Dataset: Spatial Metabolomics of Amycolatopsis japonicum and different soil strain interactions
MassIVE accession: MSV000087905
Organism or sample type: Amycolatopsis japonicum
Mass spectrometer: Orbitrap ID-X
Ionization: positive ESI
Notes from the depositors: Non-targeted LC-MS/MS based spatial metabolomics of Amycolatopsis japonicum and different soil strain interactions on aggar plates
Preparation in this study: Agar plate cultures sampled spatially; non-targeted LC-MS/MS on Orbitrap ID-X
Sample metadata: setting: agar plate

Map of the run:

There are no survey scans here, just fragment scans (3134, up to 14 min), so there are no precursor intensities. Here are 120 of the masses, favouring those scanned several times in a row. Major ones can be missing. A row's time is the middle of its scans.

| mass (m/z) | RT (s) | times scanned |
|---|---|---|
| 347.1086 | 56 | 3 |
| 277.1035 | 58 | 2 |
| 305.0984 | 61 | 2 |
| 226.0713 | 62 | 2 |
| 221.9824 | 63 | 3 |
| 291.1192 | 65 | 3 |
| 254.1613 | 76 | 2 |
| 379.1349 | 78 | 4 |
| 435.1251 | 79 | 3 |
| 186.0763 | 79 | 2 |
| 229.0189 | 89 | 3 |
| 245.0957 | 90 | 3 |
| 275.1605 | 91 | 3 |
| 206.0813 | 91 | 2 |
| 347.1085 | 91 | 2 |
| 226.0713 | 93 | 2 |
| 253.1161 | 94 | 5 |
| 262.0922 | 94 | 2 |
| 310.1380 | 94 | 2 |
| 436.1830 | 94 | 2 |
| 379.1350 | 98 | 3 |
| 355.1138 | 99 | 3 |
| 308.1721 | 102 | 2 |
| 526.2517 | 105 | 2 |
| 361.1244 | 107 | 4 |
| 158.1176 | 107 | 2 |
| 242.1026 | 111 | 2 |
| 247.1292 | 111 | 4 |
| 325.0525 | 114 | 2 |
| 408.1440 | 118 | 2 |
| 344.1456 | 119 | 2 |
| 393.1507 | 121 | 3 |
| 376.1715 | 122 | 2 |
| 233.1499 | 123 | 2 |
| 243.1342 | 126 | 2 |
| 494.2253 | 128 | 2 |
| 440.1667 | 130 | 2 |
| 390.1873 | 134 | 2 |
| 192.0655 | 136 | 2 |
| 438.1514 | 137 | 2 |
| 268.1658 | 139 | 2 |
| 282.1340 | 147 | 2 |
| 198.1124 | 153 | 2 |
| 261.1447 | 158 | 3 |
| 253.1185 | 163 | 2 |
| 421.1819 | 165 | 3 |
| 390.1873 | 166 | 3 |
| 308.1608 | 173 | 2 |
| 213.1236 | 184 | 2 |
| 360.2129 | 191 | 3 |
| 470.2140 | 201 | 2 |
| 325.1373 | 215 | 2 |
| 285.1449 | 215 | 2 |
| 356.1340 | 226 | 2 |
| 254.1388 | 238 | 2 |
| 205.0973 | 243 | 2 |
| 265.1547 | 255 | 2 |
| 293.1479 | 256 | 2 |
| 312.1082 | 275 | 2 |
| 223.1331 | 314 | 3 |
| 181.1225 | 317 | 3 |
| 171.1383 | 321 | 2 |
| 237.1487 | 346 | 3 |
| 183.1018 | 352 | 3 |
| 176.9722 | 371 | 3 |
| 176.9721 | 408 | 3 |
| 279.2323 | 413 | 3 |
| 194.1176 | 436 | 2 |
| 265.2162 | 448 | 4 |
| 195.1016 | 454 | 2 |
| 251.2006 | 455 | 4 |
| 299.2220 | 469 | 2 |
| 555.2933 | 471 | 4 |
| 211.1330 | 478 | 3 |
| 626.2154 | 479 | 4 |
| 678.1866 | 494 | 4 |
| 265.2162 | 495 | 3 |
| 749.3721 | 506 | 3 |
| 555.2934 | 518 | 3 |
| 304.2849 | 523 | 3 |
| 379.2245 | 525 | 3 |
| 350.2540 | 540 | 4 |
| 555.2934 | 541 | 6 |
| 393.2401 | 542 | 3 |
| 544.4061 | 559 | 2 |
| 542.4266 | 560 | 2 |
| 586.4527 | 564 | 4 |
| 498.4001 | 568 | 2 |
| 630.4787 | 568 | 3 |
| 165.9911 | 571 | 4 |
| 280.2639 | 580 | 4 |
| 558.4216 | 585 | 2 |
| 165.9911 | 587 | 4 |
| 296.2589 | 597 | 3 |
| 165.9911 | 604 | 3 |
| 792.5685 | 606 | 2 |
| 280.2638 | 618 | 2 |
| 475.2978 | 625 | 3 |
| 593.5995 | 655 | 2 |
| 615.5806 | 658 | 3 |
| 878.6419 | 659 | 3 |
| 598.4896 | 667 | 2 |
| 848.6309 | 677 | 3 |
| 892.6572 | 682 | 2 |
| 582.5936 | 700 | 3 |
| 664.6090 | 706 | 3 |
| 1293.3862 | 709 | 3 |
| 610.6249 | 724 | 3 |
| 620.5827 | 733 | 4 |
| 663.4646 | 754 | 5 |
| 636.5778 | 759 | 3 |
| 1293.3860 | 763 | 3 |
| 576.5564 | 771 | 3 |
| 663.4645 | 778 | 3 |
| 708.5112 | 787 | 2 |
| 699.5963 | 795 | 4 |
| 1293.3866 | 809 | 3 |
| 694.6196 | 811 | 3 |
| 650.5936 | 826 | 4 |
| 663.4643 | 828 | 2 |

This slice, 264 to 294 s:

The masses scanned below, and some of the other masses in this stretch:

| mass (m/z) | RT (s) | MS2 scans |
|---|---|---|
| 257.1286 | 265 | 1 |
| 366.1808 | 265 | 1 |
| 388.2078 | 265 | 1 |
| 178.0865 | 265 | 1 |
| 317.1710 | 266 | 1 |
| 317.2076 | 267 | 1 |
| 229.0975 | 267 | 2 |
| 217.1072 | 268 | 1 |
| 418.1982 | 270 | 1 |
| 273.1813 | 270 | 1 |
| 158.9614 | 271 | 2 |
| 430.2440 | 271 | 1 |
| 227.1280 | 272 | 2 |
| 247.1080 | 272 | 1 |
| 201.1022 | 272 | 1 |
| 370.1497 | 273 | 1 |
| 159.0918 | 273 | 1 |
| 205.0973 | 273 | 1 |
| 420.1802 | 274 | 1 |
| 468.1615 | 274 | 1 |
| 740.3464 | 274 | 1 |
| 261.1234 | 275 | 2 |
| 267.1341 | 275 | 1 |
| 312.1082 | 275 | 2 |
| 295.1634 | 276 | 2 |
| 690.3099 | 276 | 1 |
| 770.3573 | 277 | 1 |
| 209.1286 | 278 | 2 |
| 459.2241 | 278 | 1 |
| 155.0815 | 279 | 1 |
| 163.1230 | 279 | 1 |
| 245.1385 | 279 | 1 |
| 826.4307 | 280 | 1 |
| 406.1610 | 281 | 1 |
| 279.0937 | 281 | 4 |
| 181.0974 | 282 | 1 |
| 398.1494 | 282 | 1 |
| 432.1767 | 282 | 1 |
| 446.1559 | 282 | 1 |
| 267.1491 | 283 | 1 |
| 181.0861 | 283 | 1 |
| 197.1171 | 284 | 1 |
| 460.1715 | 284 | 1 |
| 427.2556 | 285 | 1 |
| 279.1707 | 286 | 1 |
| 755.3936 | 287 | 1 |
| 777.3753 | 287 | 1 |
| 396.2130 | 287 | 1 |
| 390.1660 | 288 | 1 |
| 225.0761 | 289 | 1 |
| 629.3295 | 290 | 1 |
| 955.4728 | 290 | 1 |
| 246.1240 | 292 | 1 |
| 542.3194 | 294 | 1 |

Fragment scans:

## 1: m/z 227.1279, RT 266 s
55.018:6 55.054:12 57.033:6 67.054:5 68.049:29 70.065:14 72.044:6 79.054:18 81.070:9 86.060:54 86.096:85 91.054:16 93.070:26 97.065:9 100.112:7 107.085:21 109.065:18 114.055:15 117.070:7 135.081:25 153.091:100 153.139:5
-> Small ions: 153.139 C9H17N2+, 153.091 C9H13O2+, 135.081 C9H11O+, 109.065 C7H9O+, 107.085 C8H11+, 97.065 C6H9O+, 93.070 C7H9+, 91.054 C7H7+, 86.096 C5H12N+, 81.070 C6H9+, 79.054 C6H7+, 70.065 C4H8N+, 68.049 C4H6N+, 67.054 C5H7+, 57.033 C3H5O+, 55.054 C4H7+, 55.018 C3H3O+. Commonly read as 91.054 (benzyl or tropylium), 86.096 (leucine or isoleucine immonium), though other structures fit.

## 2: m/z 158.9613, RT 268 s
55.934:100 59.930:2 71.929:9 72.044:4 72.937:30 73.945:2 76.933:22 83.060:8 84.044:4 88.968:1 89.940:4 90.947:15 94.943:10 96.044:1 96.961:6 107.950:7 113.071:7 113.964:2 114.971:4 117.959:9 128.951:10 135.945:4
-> Reads as salt cluster ion. Confidence 0.80.

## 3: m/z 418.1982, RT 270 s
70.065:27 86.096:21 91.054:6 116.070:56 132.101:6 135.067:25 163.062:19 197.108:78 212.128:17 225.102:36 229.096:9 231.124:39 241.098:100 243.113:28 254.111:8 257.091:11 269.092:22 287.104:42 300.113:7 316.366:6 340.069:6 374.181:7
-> Small ions: 135.067 C6H7N4+, 116.070 C5H10NO2+, 91.054 C7H7+, 86.096 C5H12N+, 70.065 C4H8N+. Commonly read as 86.096 (leucine or isoleucine immonium), 70.065 (proline immonium), though other structures fit.

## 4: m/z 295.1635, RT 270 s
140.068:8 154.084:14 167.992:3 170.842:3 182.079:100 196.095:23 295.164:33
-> C13H24N2NaO4+; most likely C13H24N2O4 as [M+Na]+. No structure assigned. Confidence 0.96. Class: Carboxylic acids and derivatives.
Fragment ions:
140.068 C5H11NNaO2+ (loss of C8H13NO2)
154.084 C6H13NNaO2+ (loss of C7H11NO2)
182.079 C7H13NNaO3+ (loss of C6H11NO)
196.095 C8H15NNaO3+ (loss of C5H9NO)
295.164 C13H24N2NaO4+ (precursor)

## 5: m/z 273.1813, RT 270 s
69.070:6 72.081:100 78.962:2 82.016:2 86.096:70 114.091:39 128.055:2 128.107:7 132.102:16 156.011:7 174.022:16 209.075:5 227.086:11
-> C13H25N2O4+; most likely C13H24N2O4 as [M+H]+. No structure assigned. Confidence 0.95. Class: Carboxylic acids and derivatives.
Fragment ions:
69.070 C5H9+
72.081 C4H10N+
86.096 C5H12N+ (loss of C8H13NO4)
114.091 C6H12NO+ (loss of C7H13NO3)
128.107 C7H14NO+ (loss of C6H11NO3)
132.102 C6H14NO2+ (loss of C7H11NO2)

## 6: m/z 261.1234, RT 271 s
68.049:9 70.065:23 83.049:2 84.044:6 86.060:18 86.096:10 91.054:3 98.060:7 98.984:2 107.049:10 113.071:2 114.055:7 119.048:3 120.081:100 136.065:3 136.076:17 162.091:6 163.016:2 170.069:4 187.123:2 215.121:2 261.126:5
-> Composition C14H17N2O3+; not identified further. Confidence 1.00. Class: Carboxylic acids and derivatives.
Fragment ions:
68.049 C4H6N+ (loss of C10H11NO3)
70.065 C4H8N+ (loss of C10H9NO3)
84.044 C4H6NO+ (loss of C10H11NO2)
86.060 C4H8NO+ (loss of C10H9NO2)
86.096 C5H12N+ (loss of C9H5NO3)
98.060 C5H8NO+ (loss of C9H9NO2)
107.049 C7H7O+ (loss of C7H10N2O2)
114.055 C5H8NO2+ (loss of C9H9NO)
120.081 C8H10N+ (loss of C6H7NO3)
136.076 C8H10NO+ (loss of C6H7NO2)
162.091 C10H12NO+ (loss of C4H5NO2)
261.126 C14H17N2O3+ (precursor)

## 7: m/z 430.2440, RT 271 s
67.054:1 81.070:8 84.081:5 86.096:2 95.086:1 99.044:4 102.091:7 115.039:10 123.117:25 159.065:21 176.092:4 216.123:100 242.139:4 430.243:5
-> Composition C21H36NO8+; not identified further. Confidence 0.99. Class: Carboxylic acids and derivatives.
Fragment ions:
81.070 C6H9+
84.081 C5H10N+
99.044 C5H7O2+
102.091 C5H12NO+
115.039 C5H7O3+
123.117 C9H15+
159.065 C7H11O4+
176.092 C7H14NO4+
216.123 C10H18NO4+
430.243 C21H36NO8+ (precursor)

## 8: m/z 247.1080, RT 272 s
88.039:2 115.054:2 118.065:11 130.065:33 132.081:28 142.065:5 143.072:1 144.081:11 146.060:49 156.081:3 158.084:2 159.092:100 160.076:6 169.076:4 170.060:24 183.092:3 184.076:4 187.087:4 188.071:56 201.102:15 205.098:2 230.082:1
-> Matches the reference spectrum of N-Acetyltryptophan. Formula C13H14N2O3, ion [M+H]+, structure CC(O)=NC(Cc1c[nH]c2ccccc12)C(=O)O. Compound class: Carboxylic acids and derivatives.
Fragment ions:
88.039 C3H6NO2+ (loss of C10H9NO)
118.065 C8H8N+ (piece *c1c[nH]c2ccccc12)
130.065 C9H8N+ indolylmethyl (quinolinium)
132.081 C9H10N+ (piece *Cc1c[nH]c2ccccc12)
142.065 C10H8N+ (loss of C3H7NO3)
144.081 C10H10N+ (loss of C3H5NO3)
146.060 C9H8NO+ (loss of C4H7NO2)
156.081 C11H10N+ (loss of C2H5NO3)
159.092 C10H11N2+ tryptophan immonium
160.076 C10H10NO+ (loss of C3H5NO2)
169.076 C11H9N2+ (loss of C2H6O3)
170.060 C11H8NO+ (loss of C2H7NO2)
183.092 C12H11N2+ (loss of CH2O2 + H2O)
184.076 C12H10NO+ (loss of CH5NO2)
187.087 C11H11N2O+ (loss of C2H4O2)
188.071 C11H10NO2+ (piece *C(Cc1c[nH]c2ccccc12)C(=O)O)
201.102 C12H13N2O+ (loss of CH2O2)

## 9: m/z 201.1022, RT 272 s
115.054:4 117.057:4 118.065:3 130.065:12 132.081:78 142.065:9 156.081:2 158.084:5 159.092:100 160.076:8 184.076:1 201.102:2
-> Composition C12H13N2O+; not identified further. Confidence 0.99.
Fragment ions:
130.065 C9H8N+ (loss of C3H5NO)
132.081 C9H10N+ (loss of C3H3NO)
142.065 C10H8N+ (loss of C2H5NO)
159.092 C10H11N2+ (loss of C2H2O)
160.076 C10H10NO+ (loss of C2H3N)
201.102 C12H13N2O+ (precursor)

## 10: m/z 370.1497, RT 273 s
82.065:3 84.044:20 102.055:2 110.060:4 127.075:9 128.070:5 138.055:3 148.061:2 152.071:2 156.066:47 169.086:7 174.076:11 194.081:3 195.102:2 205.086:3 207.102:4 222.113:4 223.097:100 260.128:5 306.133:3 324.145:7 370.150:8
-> C17H24NO8+; most likely C17H23NO8 as [M+H]+. No structure assigned. Confidence 0.91. Class: Carboxylic acids and derivatives.
Fragment ions:
84.044 C4H6NO+
110.060 C6H8NO+
127.075 C7H11O2+
128.070 C6H10NO2+
156.066 C7H10NO3+
169.086 C9H13O3+
174.076 C7H12NO4+ (loss of C10H12O4)
207.102 C12H15O3+ (loss of C5H9NO5)
223.097 C12H15O4+ (loss of C5H9NO4)
260.128 C15H18NO3+ (loss of C2H6O5)
324.145 C16H22NO6+ (loss of CH2O2)
370.150 C17H24NO8+ (precursor)

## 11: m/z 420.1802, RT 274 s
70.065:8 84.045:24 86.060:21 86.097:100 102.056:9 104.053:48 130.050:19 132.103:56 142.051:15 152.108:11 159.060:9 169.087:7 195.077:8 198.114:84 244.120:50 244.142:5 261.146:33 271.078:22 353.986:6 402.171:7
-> C17H30N3O7S+; most likely C17H29N3O7S as [M+H]+. No structure assigned. Confidence 0.94. Class: Carboxylic acids and derivatives.
Fragment ions:
70.065 C4H8N+
84.045 C4H6NO+
86.060 C4H8NO+
86.097 C5H12N+
102.056 C4H8NO2+
104.053 C4H10NS+
130.050 C5H8NO3+
132.103 C6H14NO2+
169.087 C9H13O3+
195.077 C9H11N2O3+
244.120 C14H16N2O2+•
261.146 C14H19N3O2+•
271.078 C16H15O2S+
402.171 C17H28N3O6S+ (loss of H2O)

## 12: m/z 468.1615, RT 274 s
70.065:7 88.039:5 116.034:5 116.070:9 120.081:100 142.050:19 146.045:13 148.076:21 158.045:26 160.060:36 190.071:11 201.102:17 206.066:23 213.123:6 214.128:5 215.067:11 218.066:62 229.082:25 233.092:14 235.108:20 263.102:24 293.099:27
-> Ion formula probably C20H26N3O10+. Confidence 0.81.
Fragment ions:
70.065 C4H8N+
88.039 C3H6NO2+
116.034 C4H6NO3+
116.070 C5H10NO2+
120.081 C8H10N+
142.050 C6H8NO3+
146.045 C5H8NO4+
148.076 C9H10NO+
158.045 C6H8NO4+
160.060 C6H10NO4+
190.071 C7H12NO5+
201.102 C12H13N2O+
206.066 C7H12NO6+
213.123 C10H17N2O3+
215.067 C8H11N2O5+
218.066 C8H12NO6+
229.082 C9H13N2O5+
233.092 C12H13N2O3+
235.108 C12H15N2O3+
263.102 C13H15N2O4+
293.099 C10H17N2O8+ (loss of C10H9NO2)

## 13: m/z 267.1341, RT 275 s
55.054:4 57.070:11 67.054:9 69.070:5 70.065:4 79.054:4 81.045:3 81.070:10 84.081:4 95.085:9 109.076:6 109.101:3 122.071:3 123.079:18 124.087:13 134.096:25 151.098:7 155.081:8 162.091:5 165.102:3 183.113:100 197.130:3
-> Ion formula probably C13H19N2O4+. This ion alone may not settle the call. Confidence 0.57.
Fragment ions:
57.070 C4H9+
67.054 C5H7+
69.070 C5H9+ (loss of C8H10N2O4)
70.065 C4H8N+ (loss of C9H11NO4)
81.070 C6H9+ (loss of C7H10N2O4)
84.081 C5H10N+ (loss of C8H9NO4)
95.085 C7H11+ (loss of C6H8N2O4)
109.076 C6H9N2+ (loss of C7H10O4)
134.096 C9H12N+ (loss of C4H7NO4)
155.081 C7H11N2O2+ (loss of C6H8O2)
162.091 C10H12NO+ (loss of C3H7NO3)
183.113 C9H15N2O2+ (loss of C4H4O2)

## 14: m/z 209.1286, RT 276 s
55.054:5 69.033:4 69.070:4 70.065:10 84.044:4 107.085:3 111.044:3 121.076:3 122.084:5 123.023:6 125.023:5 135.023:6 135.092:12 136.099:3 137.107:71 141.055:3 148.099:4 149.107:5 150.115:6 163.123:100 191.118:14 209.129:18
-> Composition C11H17N2O2+; not identified further. Confidence 1.00.
Fragment ions:
55.054 C4H7+ (loss of C7H10N2O2)
69.070 C5H9+ (loss of C6H8N2O2)
70.065 C4H8N+ (loss of C7H9NO2)
84.044 C4H6NO+ (loss of C7H11NO)
135.092 C8H11N2+ (loss of C3H6O2)
137.107 C8H13N2+ (loss of C3H4O2)
149.107 C9H13N2+ (loss of C2H4O2)
163.123 C10H15N2+ (loss of CH2O2)
191.118 C11H15N2O+ (loss of H2O)
209.129 C11H17N2O2+ (precursor)

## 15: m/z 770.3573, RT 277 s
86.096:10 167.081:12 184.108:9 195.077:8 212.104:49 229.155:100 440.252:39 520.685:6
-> Small ions: 167.081 C8H11N2O2+, 86.096 C5H12N+.

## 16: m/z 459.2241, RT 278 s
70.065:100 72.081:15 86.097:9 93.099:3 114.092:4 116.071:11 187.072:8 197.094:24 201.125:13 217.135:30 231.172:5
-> Composition C23H31N4O6+; not identified further. Confidence 1.00. Class: Polypeptides.
Fragment ions:
70.065 C4H8N+
72.081 C4H10N+
86.097 C5H12N+
116.071 C5H10NO2+
201.125 C12H15N3+•

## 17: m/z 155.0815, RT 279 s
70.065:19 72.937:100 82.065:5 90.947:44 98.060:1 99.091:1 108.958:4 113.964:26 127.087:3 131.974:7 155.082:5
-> Ion formula probably C7H11N2O2+. Some main peaks are unassigned, so the spectrum may be mixed.

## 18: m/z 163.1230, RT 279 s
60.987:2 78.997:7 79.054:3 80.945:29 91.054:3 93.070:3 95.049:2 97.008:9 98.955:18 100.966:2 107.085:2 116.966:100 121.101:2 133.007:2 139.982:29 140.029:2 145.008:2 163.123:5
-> Composition C10H15N2+; not identified further. May be an in-source fragment. Some main peaks are unassigned, so the spectrum may be mixed.

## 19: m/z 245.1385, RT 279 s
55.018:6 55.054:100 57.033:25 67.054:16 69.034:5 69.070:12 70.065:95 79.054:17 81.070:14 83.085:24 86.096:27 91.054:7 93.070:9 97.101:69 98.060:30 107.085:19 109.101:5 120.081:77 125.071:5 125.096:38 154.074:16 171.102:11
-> Neutral losses: C6H10O5 to 83.085. Small ions: 171.102 C9H15O3+, 125.096 C8H13O+, 125.071 C6H9N2O+, 120.081 C8H10N+, 109.101 C8H13+, 107.085 C8H11+, 98.060 C5H8NO+, 97.101 C7H13+, 93.070 C7H9+, 86.096 C5H12N+, 83.085 C6H11+, 81.070 C6H9+, 79.054 C6H7+, 70.065 C4H8N+, 69.070 C5H9+, 69.034 C4H5O+, 67.054 C5H7+, 57.033 C3H5O+, 55.054 C4H7+, 55.018 C3H3O+. Commonly read as 120.081 (phenylalanine immonium), 86.096 (leucine or isoleucine immonium), 70.065 (proline immonium), though other structures fit.

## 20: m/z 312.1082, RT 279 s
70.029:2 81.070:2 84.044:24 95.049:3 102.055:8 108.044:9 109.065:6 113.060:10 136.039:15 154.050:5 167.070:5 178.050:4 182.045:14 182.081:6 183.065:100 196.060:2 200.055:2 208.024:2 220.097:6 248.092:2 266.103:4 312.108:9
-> C14H18NO7+; most likely C14H17NO7 as [M+H]+. No structure assigned. Confidence 0.91. Class: Carboxylic acids and derivatives.
Fragment ions:
84.044 C4H6NO+
102.055 C4H8NO2+
108.044 C6H6NO+
109.065 C7H9O+
113.060 C6H9O2+ (loss of C8H9NO5)
136.039 C7H6NO2+ (loss of C7H12O5)
154.050 C7H8NO3+ (loss of C7H10O4)
167.070 C9H11O3+ (loss of C5H7NO4)
182.045 C8H8NO4+ (loss of C6H10O3)
182.081 C9H12NO3+ (loss of C5H6O4)
183.065 C9H11O4+ (loss of C5H7NO3)
220.097 C12H14NO3+ (loss of C2H4O4)
266.103 C13H16NO5+ (loss of CH2O2)
312.108 C14H18NO7+ (precursor)

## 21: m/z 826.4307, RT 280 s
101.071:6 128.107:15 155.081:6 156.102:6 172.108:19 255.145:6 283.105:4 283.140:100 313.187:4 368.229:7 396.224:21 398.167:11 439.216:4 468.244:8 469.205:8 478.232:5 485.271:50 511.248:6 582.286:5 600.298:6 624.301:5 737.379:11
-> Small ions: 172.108 C7H14N3O2+, 156.102 C8H14NO2+, 155.081 C7H11N2O2+, 128.107 C7H14NO+, 101.071 C4H9N2O+.

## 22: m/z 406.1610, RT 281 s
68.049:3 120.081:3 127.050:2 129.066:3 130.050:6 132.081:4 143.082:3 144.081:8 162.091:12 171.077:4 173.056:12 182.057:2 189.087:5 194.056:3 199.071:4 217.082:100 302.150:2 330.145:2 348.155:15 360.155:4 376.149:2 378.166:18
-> Composition C19H24N3O7+; not identified further. Confidence 0.99. Class: Carboxylic acids and derivatives.
Fragment ions:
130.050 C5H8NO3+
144.081 C10H10N+
162.091 C10H12NO+
171.077 C7H11N2O3+
173.056 C6H9N2O4+
189.087 C7H13N2O4+
199.071 C8H11N2O4+
217.082 C8H13N2O5+ (loss of C11H11NO2)
348.155 C17H22N3O5+ (loss of C2H2O2)
360.155 C18H22N3O5+ (loss of CH2O2)
378.166 C18H24N3O6+ (loss of CO)

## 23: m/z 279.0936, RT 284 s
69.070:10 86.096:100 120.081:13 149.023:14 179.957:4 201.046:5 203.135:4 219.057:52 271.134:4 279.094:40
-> Small ions: 120.081 C8H10N+, 86.096 C5H12N+, 69.070 C5H9+. Commonly read as 86.096 (leucine or isoleucine immonium), though other structures fit.

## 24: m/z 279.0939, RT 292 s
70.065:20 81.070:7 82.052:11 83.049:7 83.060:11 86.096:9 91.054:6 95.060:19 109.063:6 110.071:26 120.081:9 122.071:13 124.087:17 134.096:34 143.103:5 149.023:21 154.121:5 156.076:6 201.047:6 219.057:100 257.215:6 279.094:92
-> Small ions: 120.081 C8H10N+, 95.060 C5H7N2+, 91.054 C7H7+, 86.096 C5H12N+, 83.060 C4H7N2+, 83.049 C5H7O+, 81.070 C6H9+, 70.065 C4H8N+. Commonly read as 70.065 (proline immonium), though other structures fit.

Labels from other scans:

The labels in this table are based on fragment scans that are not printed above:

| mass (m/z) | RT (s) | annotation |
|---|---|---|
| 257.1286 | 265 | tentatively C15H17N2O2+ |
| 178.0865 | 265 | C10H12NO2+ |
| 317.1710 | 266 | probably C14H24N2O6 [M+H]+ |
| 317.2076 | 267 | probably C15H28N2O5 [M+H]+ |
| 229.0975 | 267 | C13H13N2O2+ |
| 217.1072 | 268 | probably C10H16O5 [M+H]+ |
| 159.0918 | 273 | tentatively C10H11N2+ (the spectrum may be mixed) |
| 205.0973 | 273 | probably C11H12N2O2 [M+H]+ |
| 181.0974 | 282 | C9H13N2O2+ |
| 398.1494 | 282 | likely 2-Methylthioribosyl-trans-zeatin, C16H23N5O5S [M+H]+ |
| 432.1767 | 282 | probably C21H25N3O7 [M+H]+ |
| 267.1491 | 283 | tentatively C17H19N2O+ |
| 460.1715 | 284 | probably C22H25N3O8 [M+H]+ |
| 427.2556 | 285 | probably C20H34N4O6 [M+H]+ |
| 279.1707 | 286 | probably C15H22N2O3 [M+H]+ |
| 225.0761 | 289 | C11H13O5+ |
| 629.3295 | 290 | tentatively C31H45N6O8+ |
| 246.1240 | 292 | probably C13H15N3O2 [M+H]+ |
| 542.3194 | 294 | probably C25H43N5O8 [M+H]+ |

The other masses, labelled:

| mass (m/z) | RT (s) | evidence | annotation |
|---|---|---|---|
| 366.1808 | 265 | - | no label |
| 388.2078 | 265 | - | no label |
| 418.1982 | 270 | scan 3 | no label |
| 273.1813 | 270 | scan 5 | probably C13H24N2O4 [M+H]+ |
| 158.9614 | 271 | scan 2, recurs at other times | probably a salt cluster ion (perhaps background, or a peak's tail) |
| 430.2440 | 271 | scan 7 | C21H36NO8+ |
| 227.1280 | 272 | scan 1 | no label |
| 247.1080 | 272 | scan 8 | putatively N-Acetyltryptophan, C13H14N2O3 [M+H]+ |
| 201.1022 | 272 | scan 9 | C12H13N2O+ |
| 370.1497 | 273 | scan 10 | probably C17H23NO8 [M+H]+ |
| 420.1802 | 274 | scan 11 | probably C17H29N3O7S [M+H]+ |
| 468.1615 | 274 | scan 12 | tentatively C20H26N3O10+ |
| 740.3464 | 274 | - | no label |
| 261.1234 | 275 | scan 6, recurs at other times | C14H17N2O3+ (perhaps background, or a peak's tail) |
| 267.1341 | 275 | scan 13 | tentatively C13H19N2O4+ |
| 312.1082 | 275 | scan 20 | probably C14H17NO7 [M+H]+ |
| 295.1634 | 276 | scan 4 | probably C13H24N2O4 [M+Na]+ |
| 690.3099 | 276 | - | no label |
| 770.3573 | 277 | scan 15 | no label |
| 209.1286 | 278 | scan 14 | C11H17N2O2+ |
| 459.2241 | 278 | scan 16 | C23H31N4O6+ |
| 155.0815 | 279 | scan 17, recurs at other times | tentatively C7H11N2O2+ (the spectrum may be mixed) (perhaps background, or a peak's tail) |
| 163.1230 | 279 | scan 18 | probably C10H15N2+ (the spectrum may be mixed) |
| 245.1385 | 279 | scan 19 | no label |
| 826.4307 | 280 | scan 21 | no label |
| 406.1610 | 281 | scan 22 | C19H24N3O7+ |
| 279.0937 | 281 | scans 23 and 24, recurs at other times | no label (perhaps background, or a peak's tail) |
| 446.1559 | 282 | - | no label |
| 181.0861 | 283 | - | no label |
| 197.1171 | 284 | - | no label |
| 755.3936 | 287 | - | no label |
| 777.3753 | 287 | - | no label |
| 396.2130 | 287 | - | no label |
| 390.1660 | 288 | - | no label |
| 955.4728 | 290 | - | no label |